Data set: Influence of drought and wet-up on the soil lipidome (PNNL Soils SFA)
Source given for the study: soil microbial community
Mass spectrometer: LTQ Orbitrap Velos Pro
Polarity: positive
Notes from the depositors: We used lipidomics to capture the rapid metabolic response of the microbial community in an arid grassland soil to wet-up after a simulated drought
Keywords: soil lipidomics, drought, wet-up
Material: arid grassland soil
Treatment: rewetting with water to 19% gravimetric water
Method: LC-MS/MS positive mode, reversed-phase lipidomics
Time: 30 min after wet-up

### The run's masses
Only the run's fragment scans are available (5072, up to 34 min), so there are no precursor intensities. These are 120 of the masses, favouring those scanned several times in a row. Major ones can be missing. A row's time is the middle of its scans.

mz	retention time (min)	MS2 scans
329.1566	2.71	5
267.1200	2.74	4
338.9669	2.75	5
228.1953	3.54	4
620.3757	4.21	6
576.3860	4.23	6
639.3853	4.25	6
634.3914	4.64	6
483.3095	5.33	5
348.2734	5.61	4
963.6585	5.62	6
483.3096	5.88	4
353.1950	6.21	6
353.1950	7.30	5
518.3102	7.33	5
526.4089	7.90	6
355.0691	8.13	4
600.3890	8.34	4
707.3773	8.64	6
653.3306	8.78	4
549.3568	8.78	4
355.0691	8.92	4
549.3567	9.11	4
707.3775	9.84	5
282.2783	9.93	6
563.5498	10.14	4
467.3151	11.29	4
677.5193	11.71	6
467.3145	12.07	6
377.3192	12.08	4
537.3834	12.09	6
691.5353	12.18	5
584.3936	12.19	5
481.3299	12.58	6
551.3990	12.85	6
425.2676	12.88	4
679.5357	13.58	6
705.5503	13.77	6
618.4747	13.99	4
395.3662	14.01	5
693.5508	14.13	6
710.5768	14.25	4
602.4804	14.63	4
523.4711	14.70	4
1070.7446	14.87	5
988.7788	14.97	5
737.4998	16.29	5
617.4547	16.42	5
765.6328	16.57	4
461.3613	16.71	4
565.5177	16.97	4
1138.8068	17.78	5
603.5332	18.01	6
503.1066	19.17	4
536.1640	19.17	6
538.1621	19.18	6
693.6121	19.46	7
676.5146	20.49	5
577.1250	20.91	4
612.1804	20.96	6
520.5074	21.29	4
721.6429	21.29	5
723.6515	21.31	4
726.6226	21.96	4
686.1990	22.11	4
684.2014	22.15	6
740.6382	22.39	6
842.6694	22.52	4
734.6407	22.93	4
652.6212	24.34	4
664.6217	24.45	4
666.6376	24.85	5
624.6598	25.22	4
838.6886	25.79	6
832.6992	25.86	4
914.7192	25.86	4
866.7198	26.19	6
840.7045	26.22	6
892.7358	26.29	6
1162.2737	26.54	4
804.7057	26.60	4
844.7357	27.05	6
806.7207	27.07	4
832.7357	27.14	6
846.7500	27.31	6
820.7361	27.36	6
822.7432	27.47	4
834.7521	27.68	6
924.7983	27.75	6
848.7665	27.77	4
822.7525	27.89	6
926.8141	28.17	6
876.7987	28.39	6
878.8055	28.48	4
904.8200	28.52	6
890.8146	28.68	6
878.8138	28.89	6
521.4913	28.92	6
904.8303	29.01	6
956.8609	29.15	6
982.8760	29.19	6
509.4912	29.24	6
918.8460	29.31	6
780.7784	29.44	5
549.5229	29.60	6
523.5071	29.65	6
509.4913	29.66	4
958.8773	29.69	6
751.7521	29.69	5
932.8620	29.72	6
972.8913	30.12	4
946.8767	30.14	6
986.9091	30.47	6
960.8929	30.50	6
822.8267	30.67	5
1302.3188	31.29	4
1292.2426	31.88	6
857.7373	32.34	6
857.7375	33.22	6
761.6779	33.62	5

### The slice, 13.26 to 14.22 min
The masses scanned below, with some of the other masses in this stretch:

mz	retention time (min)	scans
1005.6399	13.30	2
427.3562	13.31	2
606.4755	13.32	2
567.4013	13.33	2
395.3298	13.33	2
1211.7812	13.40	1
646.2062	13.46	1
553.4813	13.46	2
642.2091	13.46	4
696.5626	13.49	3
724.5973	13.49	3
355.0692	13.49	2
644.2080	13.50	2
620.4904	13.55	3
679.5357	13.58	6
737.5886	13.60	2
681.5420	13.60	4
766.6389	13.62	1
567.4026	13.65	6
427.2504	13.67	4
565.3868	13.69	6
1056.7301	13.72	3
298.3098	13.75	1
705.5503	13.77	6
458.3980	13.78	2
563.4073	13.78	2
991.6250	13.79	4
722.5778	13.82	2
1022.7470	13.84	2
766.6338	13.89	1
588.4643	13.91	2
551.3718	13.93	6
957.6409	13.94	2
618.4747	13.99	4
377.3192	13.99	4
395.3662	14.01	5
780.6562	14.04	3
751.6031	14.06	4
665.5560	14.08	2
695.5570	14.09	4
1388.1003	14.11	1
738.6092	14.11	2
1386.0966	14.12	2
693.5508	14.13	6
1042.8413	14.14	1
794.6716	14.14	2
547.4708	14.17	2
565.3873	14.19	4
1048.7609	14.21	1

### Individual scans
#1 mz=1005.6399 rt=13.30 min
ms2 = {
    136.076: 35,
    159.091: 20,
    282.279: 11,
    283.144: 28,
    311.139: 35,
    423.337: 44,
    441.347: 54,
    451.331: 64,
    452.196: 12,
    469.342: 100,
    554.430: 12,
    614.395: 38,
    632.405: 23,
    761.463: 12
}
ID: Low-mass fragments fit 159.091 C10H11N2+, 136.076 C8H10NO+. Possible markers: 159.091 (tryptophan immonium), 136.076 (tyrosine immonium).

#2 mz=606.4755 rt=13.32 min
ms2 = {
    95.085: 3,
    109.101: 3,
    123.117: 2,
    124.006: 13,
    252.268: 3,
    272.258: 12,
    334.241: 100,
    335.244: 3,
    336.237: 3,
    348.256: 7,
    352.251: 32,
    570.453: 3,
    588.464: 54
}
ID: Ion formula probably C33H68NO6S+. (p = 0.67).
Peak assignments:
588.464 C33H66NO5S+ (loss of H2O)
352.251 C17H38NO4S+
348.256 C18H38NO3S+
334.241 C17H36NO3S+
272.258 C16H34NO2+
124.006 C2H6NO3S+

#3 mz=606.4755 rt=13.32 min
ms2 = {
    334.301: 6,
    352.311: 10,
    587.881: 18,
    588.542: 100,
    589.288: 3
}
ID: Ion formula C33H68NO6S+; adduct and structure open. A better scan would help confirm this. Some main peaks are unassigned, so the spectrum may be mixed.

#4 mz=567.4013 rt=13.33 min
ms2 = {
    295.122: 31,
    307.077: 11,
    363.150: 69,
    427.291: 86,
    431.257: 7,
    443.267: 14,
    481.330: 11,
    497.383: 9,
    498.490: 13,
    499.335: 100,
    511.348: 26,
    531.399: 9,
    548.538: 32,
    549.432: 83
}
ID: Ion formula probably C36H55O5+. A better scan would help confirm this. Some main peaks are unassigned, so the spectrum may be mixed.

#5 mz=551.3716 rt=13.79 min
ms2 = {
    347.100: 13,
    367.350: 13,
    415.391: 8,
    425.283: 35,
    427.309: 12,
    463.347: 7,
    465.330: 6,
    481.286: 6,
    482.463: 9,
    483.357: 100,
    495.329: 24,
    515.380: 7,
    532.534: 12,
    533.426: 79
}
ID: Ion formula probably C35H51O5+. A better scan would help confirm this. Some main peaks are unassigned, so the spectrum may be mixed.

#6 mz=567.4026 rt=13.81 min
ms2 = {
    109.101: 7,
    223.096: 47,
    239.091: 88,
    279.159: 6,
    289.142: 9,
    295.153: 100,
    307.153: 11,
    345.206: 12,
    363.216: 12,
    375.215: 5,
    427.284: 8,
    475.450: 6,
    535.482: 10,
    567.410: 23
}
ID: [M+H]+ of C36H54O5; a weak lead is Furoadhyperforin B, CCC(C)C(=O)C12C(=O)C3=C(OC(C(C)(C)O)C3)C(CC=C(C)C)(CC(CC=C(C)C)C1(C)CCC=C(C)C)C2=O or something close to it. (p = 0.52). Class: Prenol lipids.
Peak assignments:
427.284 C27H39O4+
375.215 C22H31O5+
363.216 C21H31O5+
345.206 C21H29O4+
307.153 C17H23O5+
295.153 C16H23O5+
289.142 C17H21O4+
279.159 C16H23O4+
239.091 C12H15O5+
223.096 C12H15O4+
109.101 C8H13+

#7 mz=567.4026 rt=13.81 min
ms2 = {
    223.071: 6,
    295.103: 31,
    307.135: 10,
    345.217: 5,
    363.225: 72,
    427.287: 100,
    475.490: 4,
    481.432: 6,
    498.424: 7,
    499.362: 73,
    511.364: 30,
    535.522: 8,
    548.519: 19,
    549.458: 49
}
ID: Ion formula C36H55O5+; adduct and structure open. A better scan would help confirm this.

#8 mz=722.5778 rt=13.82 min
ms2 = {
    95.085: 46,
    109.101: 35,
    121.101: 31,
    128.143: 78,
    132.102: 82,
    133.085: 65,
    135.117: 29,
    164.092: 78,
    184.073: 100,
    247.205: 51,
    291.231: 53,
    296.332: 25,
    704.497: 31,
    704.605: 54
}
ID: Low-mass fragments fit 164.092 C7H10N5+, 135.117 C10H15+, 132.102 C6H14NO2+, 128.143 C8H18N+, 121.101 C9H13+, 109.101 C8H13+, 95.085 C7H11+.

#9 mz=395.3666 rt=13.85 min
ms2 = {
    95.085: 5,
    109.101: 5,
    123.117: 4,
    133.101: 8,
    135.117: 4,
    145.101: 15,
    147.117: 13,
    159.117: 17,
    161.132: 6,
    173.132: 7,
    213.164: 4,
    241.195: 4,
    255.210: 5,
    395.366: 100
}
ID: Ion formula probably C29H47+. (p = 0.88). Class: Steroids and steroid derivatives.
Ranked candidates:
19% Ikshusterol, CCC(CCC(C)C1CCC2C3C(O)C=C4CC(O)CCC4(C)C3CCC12C)C(C)C as [M+H-2H2O]+
4% Stigmast-4-ene-3,6-diol, CCC(CCC(C)C1CCC2C3CC(O)C4=CC(O)CCC4(C)C3CCC12C)C(C)C as [M+H-2H2O]+
4% CCC(CCC(C)C1CCC2C3C=CC4=CC=CCC4(C)C3CCC12C)C(C)C as [M+H]+
73% none of these
Peak assignments:
395.366 C29H47+ precursor
255.210 C19H27+
241.195 C18H25+
213.164 C16H21+
173.132 C13H17+
161.132 C12H17+
159.117 C12H15+
147.117 C11H15+
145.101 C11H13+
135.117 C10H15+
133.101 C10H13+
123.117 C9H15+
109.101 C8H13+
95.085 C7H11+

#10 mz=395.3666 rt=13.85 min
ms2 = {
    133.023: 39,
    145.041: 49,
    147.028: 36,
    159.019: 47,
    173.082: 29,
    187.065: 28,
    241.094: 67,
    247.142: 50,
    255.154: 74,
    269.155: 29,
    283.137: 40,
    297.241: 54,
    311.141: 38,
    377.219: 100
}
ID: Ion formula probably C29H47+. A better scan would help confirm this. Some main peaks are unassigned, so the spectrum may be mixed.

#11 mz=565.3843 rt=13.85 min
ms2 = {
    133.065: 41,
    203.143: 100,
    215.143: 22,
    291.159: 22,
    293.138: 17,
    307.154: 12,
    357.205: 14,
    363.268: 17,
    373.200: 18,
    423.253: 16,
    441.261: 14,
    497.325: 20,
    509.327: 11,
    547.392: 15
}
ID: Ion formula probably C36H53O5+. A better scan would help confirm this. (p = 0.79).
Ranked candidates for C36H52O5 [M+H]+:
7% CCC(C)C(=O)C12C(=O)C3=C(OC(C)(C)C4OC34)C(CC=C(C)C)(CC(CC=C(C)C)C1(C)CCC=C(C)C)C2=O (in silico)
3% CCC(C)C(=O)C12C(=O)C3(CC=C(C)CCC=C(C)C)CC(C(C4OC4(C)C)C(CC=C(C)C)(C3=O)C1=O)C2(C)C
90% none of these
Peak assignments:
509.327 C32H45O5+ (loss of C4H8)
497.325 C31H45O5+ (loss of C5H8)
441.261 C27H37O5+
423.253 C27H35O4+
373.200 C22H29O5+
363.268 C26H35O+
357.205 C22H29O4+
307.154 C17H23O5+
293.138 C16H21O5+
291.159 C17H23O4+
215.143 C15H19O+
203.143 C14H19O+
133.065 C9H9O+

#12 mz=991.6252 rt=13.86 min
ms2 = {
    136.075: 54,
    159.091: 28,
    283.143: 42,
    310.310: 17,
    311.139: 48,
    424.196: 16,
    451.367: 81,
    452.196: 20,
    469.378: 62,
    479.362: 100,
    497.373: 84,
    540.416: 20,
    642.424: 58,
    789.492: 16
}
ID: Low-mass fragments fit 159.091 C10H11N2+, 136.075 C8H10NO+. Possible markers: 159.091 (tryptophan immonium), 136.075 (tyrosine immonium).

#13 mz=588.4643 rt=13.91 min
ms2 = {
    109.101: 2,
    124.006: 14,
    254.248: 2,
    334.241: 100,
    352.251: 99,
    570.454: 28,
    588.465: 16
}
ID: [M+H]+ of C33H65NO5S; a weak lead is CCCCCCC=CCCCCCCCC(=O)NC(CS(=O)(=O)O)C(O)CCCCCCCCCCCCCC or something close to it. (p = 0.59). Class: Fatty Acyls.
Peak assignments:
588.465 C33H66NO5S+ precursor
570.454 C33H64NO4S+ (loss of H2O)
352.251 C17H38NO4S+
334.241 C17H36NO3S+
124.006 C2H6NO3S+

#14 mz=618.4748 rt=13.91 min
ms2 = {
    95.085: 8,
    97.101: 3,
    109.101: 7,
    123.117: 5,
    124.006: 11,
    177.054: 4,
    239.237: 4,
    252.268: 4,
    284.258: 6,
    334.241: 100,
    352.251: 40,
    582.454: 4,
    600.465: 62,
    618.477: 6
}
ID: [M+H]+ of C34H67NO6S; a weak lead is CCCCCCCCCCCC=CCCCCCCC(O)C(=O)NC(CS(=O)(=O)O)C(O)CCCCCCCCCC or something close to it. (p = 0.52). Class: Fatty Acyls.
Peak assignments:
618.477 C34H68NO6S+ precursor
600.465 C34H66NO5S+ (loss of H2O)
582.454 C34H64NO4S+ (loss of 2 H2O)
352.251 C17H38NO4S+
334.241 C17H36NO3S+
284.258 C17H34NO2+
177.054 C10H9O3+
124.006 C2H6NO3S+
123.117 C9H15+
109.101 C8H13+
95.085 C7H11+

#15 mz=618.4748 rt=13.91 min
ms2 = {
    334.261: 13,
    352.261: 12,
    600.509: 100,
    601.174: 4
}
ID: Ion formula C34H68NO6S+; adduct and structure open. A better scan would help confirm this. Some main peaks are unassigned, so the spectrum may be mixed.

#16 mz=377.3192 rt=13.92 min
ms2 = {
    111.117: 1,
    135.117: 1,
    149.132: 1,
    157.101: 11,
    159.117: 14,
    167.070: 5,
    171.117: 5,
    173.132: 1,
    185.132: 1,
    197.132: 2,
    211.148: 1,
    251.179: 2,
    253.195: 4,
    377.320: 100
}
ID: C28H41+; most likely C28H44O2 as [M+H-2H2O]+. No structure assigned. A better scan would help confirm this. (p = 0.73).
Ranked candidates for C28H44O2 [M+H-2H2O]+:
33% 1alpha-hydroxyvitamin D2, C=C1C(=CC=C2CCCC3(C)C2CCC3C(C)C=CC(C)C(C)C)CC(O)CC1O
67% none of these
Peak assignments:
377.320 C28H41+ precursor
253.195 C19H25+
251.179 C19H23+
211.148 C16H19+
197.132 C15H17+
185.132 C14H17+
173.132 C13H17+
171.117 C13H15+
159.117 C12H15+
157.101 C12H13+
149.132 C11H17+
135.117 C10H15+
111.117 C8H15+

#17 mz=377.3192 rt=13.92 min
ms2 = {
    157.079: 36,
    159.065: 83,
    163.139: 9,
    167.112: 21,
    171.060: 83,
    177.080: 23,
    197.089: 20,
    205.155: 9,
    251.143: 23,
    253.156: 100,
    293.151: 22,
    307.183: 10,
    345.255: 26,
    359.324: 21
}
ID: Ion formula C28H41+; adduct and structure open. A better scan would help confirm this. Some main peaks are unassigned, so the spectrum may be mixed.

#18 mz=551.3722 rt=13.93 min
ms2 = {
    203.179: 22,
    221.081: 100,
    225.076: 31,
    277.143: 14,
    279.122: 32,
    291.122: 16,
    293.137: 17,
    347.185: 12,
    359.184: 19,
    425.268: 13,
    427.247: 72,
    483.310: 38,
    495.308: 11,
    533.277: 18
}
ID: Ion formula probably C35H51O5+. (p = 0.72). Class: Prenol lipids.
Ranked candidates for C35H50O5 [M+H]+:
6% CC(C)=CCCC1(C)C(CC=C(C)C)CC2(CC=C(C)C)C(=O)C1(C(=O)C(C)C)C(=O)C1=C2OC(C)(C)C2OC12 (in silico)
4% CC(C)=CCCC(C)=CCC12CC3C(C4OC4(C)C)C(CC=C(C)C)(C1=O)C(=O)C(C(=O)C(C)C)(C2=O)C3(C)C
90% none of these
Peak assignments:
495.308 C31H43O5+ (loss of C4H8)
483.310 C30H43O5+ (loss of C5H8)
427.247 C26H35O5+
425.268 C27H37O4+
359.184 C21H27O5+
347.185 C20H27O5+
293.137 C16H21O5+
291.122 C16H19O5+
279.122 C15H19O5+
277.143 C16H21O4+
225.076 C11H13O5+
221.081 C12H13O4+
203.179 C15H23+

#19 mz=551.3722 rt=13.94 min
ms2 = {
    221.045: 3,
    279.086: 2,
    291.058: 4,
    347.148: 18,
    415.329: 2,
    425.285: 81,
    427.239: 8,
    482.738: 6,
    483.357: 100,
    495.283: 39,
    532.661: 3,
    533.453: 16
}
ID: Ion formula probably C35H51O5+. A better scan would help confirm this. Some main peaks are unassigned, so the spectrum may be mixed.

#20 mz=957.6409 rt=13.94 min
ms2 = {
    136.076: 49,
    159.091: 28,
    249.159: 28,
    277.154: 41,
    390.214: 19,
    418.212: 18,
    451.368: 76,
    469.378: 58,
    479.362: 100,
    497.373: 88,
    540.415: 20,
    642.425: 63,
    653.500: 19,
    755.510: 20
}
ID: Low-mass fragments fit 159.091 C10H11N2+, 136.076 C8H10NO+. Possible markers: 159.091 (tryptophan immonium), 136.076 (tyrosine immonium).

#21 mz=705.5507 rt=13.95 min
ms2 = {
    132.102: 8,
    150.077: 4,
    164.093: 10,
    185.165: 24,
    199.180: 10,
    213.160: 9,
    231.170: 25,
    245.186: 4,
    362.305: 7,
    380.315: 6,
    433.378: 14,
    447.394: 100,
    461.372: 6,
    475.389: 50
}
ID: Low-mass fragments fit 164.093 C7H10N5+, 132.102 C6H14NO2+.

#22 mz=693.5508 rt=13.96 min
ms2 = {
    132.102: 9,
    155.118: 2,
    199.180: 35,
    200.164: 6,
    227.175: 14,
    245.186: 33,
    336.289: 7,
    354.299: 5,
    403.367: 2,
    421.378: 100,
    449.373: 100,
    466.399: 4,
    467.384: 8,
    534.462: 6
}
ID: Formula candidates: C37H78N2O7P+ 0.31. Low-mass fragments fit 132.102 C6H14NO2+.

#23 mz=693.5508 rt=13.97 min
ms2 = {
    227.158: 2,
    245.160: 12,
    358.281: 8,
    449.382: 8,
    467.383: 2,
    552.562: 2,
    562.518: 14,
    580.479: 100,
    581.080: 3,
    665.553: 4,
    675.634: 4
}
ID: Formula candidates: C37H78N2O7P+ 0.17.

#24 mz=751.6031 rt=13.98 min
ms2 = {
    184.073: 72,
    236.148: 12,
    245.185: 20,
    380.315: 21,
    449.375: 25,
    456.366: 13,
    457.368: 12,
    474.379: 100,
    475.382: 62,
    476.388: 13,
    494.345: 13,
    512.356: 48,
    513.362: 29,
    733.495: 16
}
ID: Unknown.

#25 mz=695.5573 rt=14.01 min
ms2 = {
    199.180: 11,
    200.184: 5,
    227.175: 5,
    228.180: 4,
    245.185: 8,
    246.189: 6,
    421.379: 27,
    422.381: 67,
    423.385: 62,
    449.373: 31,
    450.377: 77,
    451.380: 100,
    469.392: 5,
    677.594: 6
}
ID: Likely inorganic or metal-containing ion. A better scan would help confirm this. (p = 0.78)

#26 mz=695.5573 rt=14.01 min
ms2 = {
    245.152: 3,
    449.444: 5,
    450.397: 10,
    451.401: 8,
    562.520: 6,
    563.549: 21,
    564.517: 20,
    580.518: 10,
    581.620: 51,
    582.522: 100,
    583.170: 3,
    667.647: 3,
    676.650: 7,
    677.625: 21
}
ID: Likely inorganic or metal-containing ion. (p = 0.65)

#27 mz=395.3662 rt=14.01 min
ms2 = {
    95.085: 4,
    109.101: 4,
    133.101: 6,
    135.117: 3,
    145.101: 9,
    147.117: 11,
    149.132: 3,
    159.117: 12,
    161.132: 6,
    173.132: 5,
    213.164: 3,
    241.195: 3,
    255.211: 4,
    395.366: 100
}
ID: Ion formula probably C29H47+. (p = 0.88). Class: Steroids and steroid derivatives.
Ranked candidates:
19% Ikshusterol, CCC(CCC(C)C1CCC2C3C(O)C=C4CC(O)CCC4(C)C3CCC12C)C(C)C as [M+H-2H2O]+
4% Stigmast-4-ene-3,6-diol, CCC(CCC(C)C1CCC2C3CC(O)C4=CC(O)CCC4(C)C3CCC12C)C(C)C as [M+H-2H2O]+
4% CCC(CCC(C)C1CCC2C3C=CC4=CC=CCC4(C)C3CCC12C)C(C)C as [M+H]+
73% none of these
Peak assignments:
395.366 C29H47+ precursor
255.211 C19H27+
241.195 C18H25+
213.164 C16H21+
173.132 C13H17+
161.132 C12H17+
159.117 C12H15+
149.132 C11H17+
147.117 C11H15+
145.101 C11H13+
135.117 C10H15+
133.101 C10H13+
109.101 C8H13+
95.085 C7H11+

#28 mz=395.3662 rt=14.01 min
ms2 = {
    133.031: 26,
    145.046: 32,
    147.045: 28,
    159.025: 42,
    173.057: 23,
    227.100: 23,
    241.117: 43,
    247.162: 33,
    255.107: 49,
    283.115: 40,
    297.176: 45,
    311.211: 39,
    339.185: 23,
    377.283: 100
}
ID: Ion formula probably C29H47+. A better scan would help confirm this. Some main peaks are unassigned, so the spectrum may be mixed.

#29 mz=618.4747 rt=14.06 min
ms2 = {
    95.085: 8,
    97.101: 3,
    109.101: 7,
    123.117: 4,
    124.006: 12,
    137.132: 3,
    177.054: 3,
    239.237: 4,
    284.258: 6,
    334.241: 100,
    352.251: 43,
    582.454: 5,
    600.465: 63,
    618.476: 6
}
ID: [M+H]+ of C34H67NO6S; a weak lead is CCCCCCCCCCCC=CCCCCCCC(O)C(=O)NC(CS(=O)(=O)O)C(O)CCCCCCCCCC or something close to it. (p = 0.52). Class: Fatty Acyls.
Peak assignments:
618.476 C34H68NO6S+ precursor
600.465 C34H66NO5S+ (loss of H2O)
582.454 C34H64NO4S+ (loss of 2 H2O)
352.251 C17H38NO4S+
334.241 C17H36NO3S+
284.258 C17H34NO2+
124.006 C2H6NO3S+
123.117 C9H15+
109.101 C8H13+
95.085 C7H11+

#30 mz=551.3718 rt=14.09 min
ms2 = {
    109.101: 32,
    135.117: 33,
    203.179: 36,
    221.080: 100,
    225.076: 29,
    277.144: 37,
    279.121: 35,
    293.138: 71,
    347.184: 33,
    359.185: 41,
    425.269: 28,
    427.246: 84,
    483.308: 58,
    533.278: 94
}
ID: Ion formula probably C35H51O5+. (p = 0.72). Class: Prenol lipids.
Ranked candidates for C35H50O5 [M+H]+:
6% CC(C)=CCCC1(C)C(CC=C(C)C)CC2(CC=C(C)C)C(=O)C1(C(=O)C(C)C)C(=O)C1=C2OC(C)(C)C2OC12 (in silico)
4% CC(C)=CCCC(C)=CCC12CC3C(C4OC4(C)C)C(CC=C(C)C)(C1=O)C(=O)C(C(=O)C(C)C)(C2=O)C3(C)C
90% none of these
Peak assignments:
483.308 C30H43O5+ (loss of C5H8)
427.246 C26H35O5+
425.269 C27H37O4+
359.185 C21H27O5+
347.184 C20H27O5+
293.138 C16H21O5+
279.121 C15H19O5+
225.076 C11H13O5+
221.080 C12H13O4+
203.179 C15H23+
135.117 C10H15+
109.101 C8H13+

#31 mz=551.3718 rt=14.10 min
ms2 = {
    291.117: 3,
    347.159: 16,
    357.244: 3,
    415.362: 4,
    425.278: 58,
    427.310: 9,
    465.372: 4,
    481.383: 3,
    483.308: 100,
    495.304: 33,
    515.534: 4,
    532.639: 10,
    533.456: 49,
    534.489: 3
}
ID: Ion formula probably C35H51O5+. A better scan would help confirm this. Some main peaks are unassigned, so the spectrum may be mixed.

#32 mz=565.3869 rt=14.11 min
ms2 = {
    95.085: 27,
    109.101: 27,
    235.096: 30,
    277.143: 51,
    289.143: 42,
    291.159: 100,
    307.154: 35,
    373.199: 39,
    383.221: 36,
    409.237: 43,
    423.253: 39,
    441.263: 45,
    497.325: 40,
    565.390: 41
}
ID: C36H53O5+; most likely C36H52O5 as [M+H]+. No structure assigned. (p = 0.83). Class: Prenol lipids.
Peak assignments:
565.390 C36H53O5+ precursor
497.325 C31H45O5+ (loss of C5H8)
441.263 C27H37O5+
423.253 C27H35O4+
409.237 C26H33O4+
383.221 C24H31O4+
373.199 C22H29O5+
307.154 C17H23O5+
291.159 C17H23O4+
289.143 C17H21O4+
277.143 C16H21O4+
235.096 C13H15O4+
109.101 C8H13+
95.085 C7H11+

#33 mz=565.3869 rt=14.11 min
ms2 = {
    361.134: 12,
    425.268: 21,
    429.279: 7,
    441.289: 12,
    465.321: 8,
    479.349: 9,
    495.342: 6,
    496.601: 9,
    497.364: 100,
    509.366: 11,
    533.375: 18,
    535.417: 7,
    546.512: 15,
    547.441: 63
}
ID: Ion formula C36H53O5+; adduct and structure open. A better scan would help confirm this.

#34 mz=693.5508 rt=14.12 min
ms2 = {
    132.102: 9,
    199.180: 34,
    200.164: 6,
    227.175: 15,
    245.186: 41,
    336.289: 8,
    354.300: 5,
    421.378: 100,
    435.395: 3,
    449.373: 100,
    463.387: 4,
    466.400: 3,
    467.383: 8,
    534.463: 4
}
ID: Formula candidates: C37H78N2O7P+ 0.25. Low-mass fragments fit 132.102 C6H14NO2+.

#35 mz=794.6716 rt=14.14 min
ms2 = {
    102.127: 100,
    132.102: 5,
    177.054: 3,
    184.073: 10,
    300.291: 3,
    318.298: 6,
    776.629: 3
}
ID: Low-mass fragments fit 132.102 C6H14NO2+, 102.127 C6H16N+.

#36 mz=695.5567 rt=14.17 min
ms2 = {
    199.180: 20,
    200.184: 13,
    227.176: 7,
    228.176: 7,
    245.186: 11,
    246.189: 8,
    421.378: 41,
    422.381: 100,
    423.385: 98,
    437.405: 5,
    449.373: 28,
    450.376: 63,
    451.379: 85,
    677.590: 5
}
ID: Likely inorganic or metal-containing ion. A better scan would help confirm this. (p = 0.78)

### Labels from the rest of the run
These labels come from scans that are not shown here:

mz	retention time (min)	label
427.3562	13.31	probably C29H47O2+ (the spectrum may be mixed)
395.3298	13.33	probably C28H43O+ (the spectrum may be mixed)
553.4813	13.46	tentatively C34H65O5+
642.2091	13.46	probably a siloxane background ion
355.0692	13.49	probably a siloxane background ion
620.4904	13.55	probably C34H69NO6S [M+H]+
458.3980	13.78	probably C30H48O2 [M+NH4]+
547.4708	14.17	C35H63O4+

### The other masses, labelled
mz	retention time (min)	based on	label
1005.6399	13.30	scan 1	unknown
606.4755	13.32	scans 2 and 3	tentatively C33H68NO6S+
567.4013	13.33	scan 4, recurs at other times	tentatively C36H55O5+ (the spectrum may be mixed) (perhaps background, or a peak's tail)
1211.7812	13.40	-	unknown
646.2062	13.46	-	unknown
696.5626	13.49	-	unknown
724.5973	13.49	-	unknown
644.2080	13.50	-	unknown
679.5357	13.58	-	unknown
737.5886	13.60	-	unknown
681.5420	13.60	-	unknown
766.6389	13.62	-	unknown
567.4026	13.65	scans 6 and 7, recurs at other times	tentatively Furoadhyperforin B or an isomer, C36H54O5 [M+H]+ (perhaps background, or a peak's tail)
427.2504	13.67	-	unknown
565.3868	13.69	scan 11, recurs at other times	tentatively C36H53O5+ (perhaps background, or a peak's tail)
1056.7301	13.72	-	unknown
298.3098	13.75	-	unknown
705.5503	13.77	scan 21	unknown
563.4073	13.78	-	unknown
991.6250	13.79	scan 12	unknown
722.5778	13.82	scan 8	unknown
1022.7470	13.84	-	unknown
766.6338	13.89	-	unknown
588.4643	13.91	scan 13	tentatively CCCCCCC=CCCCCCCCC(=O)NC(CS(=O)(=O)O)C(O)CCCCCCCCCCCCCC or an isomer, C33H65NO5S [M+H]+
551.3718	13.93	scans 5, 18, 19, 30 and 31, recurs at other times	tentatively C35H51O5+ (the spectrum may be mixed) (perhaps background, or a peak's tail)
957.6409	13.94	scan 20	unknown
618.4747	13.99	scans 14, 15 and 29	tentatively CCCCCCCCCCCC=CCCCCCCC(O)C(=O)NC(CS(=O)(=O)O)C(O)CCCCCCCCCC or an isomer, C34H67NO6S [M+H]+
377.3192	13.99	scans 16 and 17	probably C28H44O2 [M+H-2H2O]+
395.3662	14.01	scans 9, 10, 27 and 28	tentatively C29H47+
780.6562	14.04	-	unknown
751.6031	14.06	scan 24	unknown
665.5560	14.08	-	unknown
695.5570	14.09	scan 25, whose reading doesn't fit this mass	unknown
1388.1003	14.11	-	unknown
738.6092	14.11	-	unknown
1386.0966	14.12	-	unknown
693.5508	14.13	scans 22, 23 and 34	unknown
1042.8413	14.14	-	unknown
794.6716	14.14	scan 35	unknown
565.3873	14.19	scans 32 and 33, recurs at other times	probably C36H52O5 [M+H]+ (perhaps background, or a peak's tail)
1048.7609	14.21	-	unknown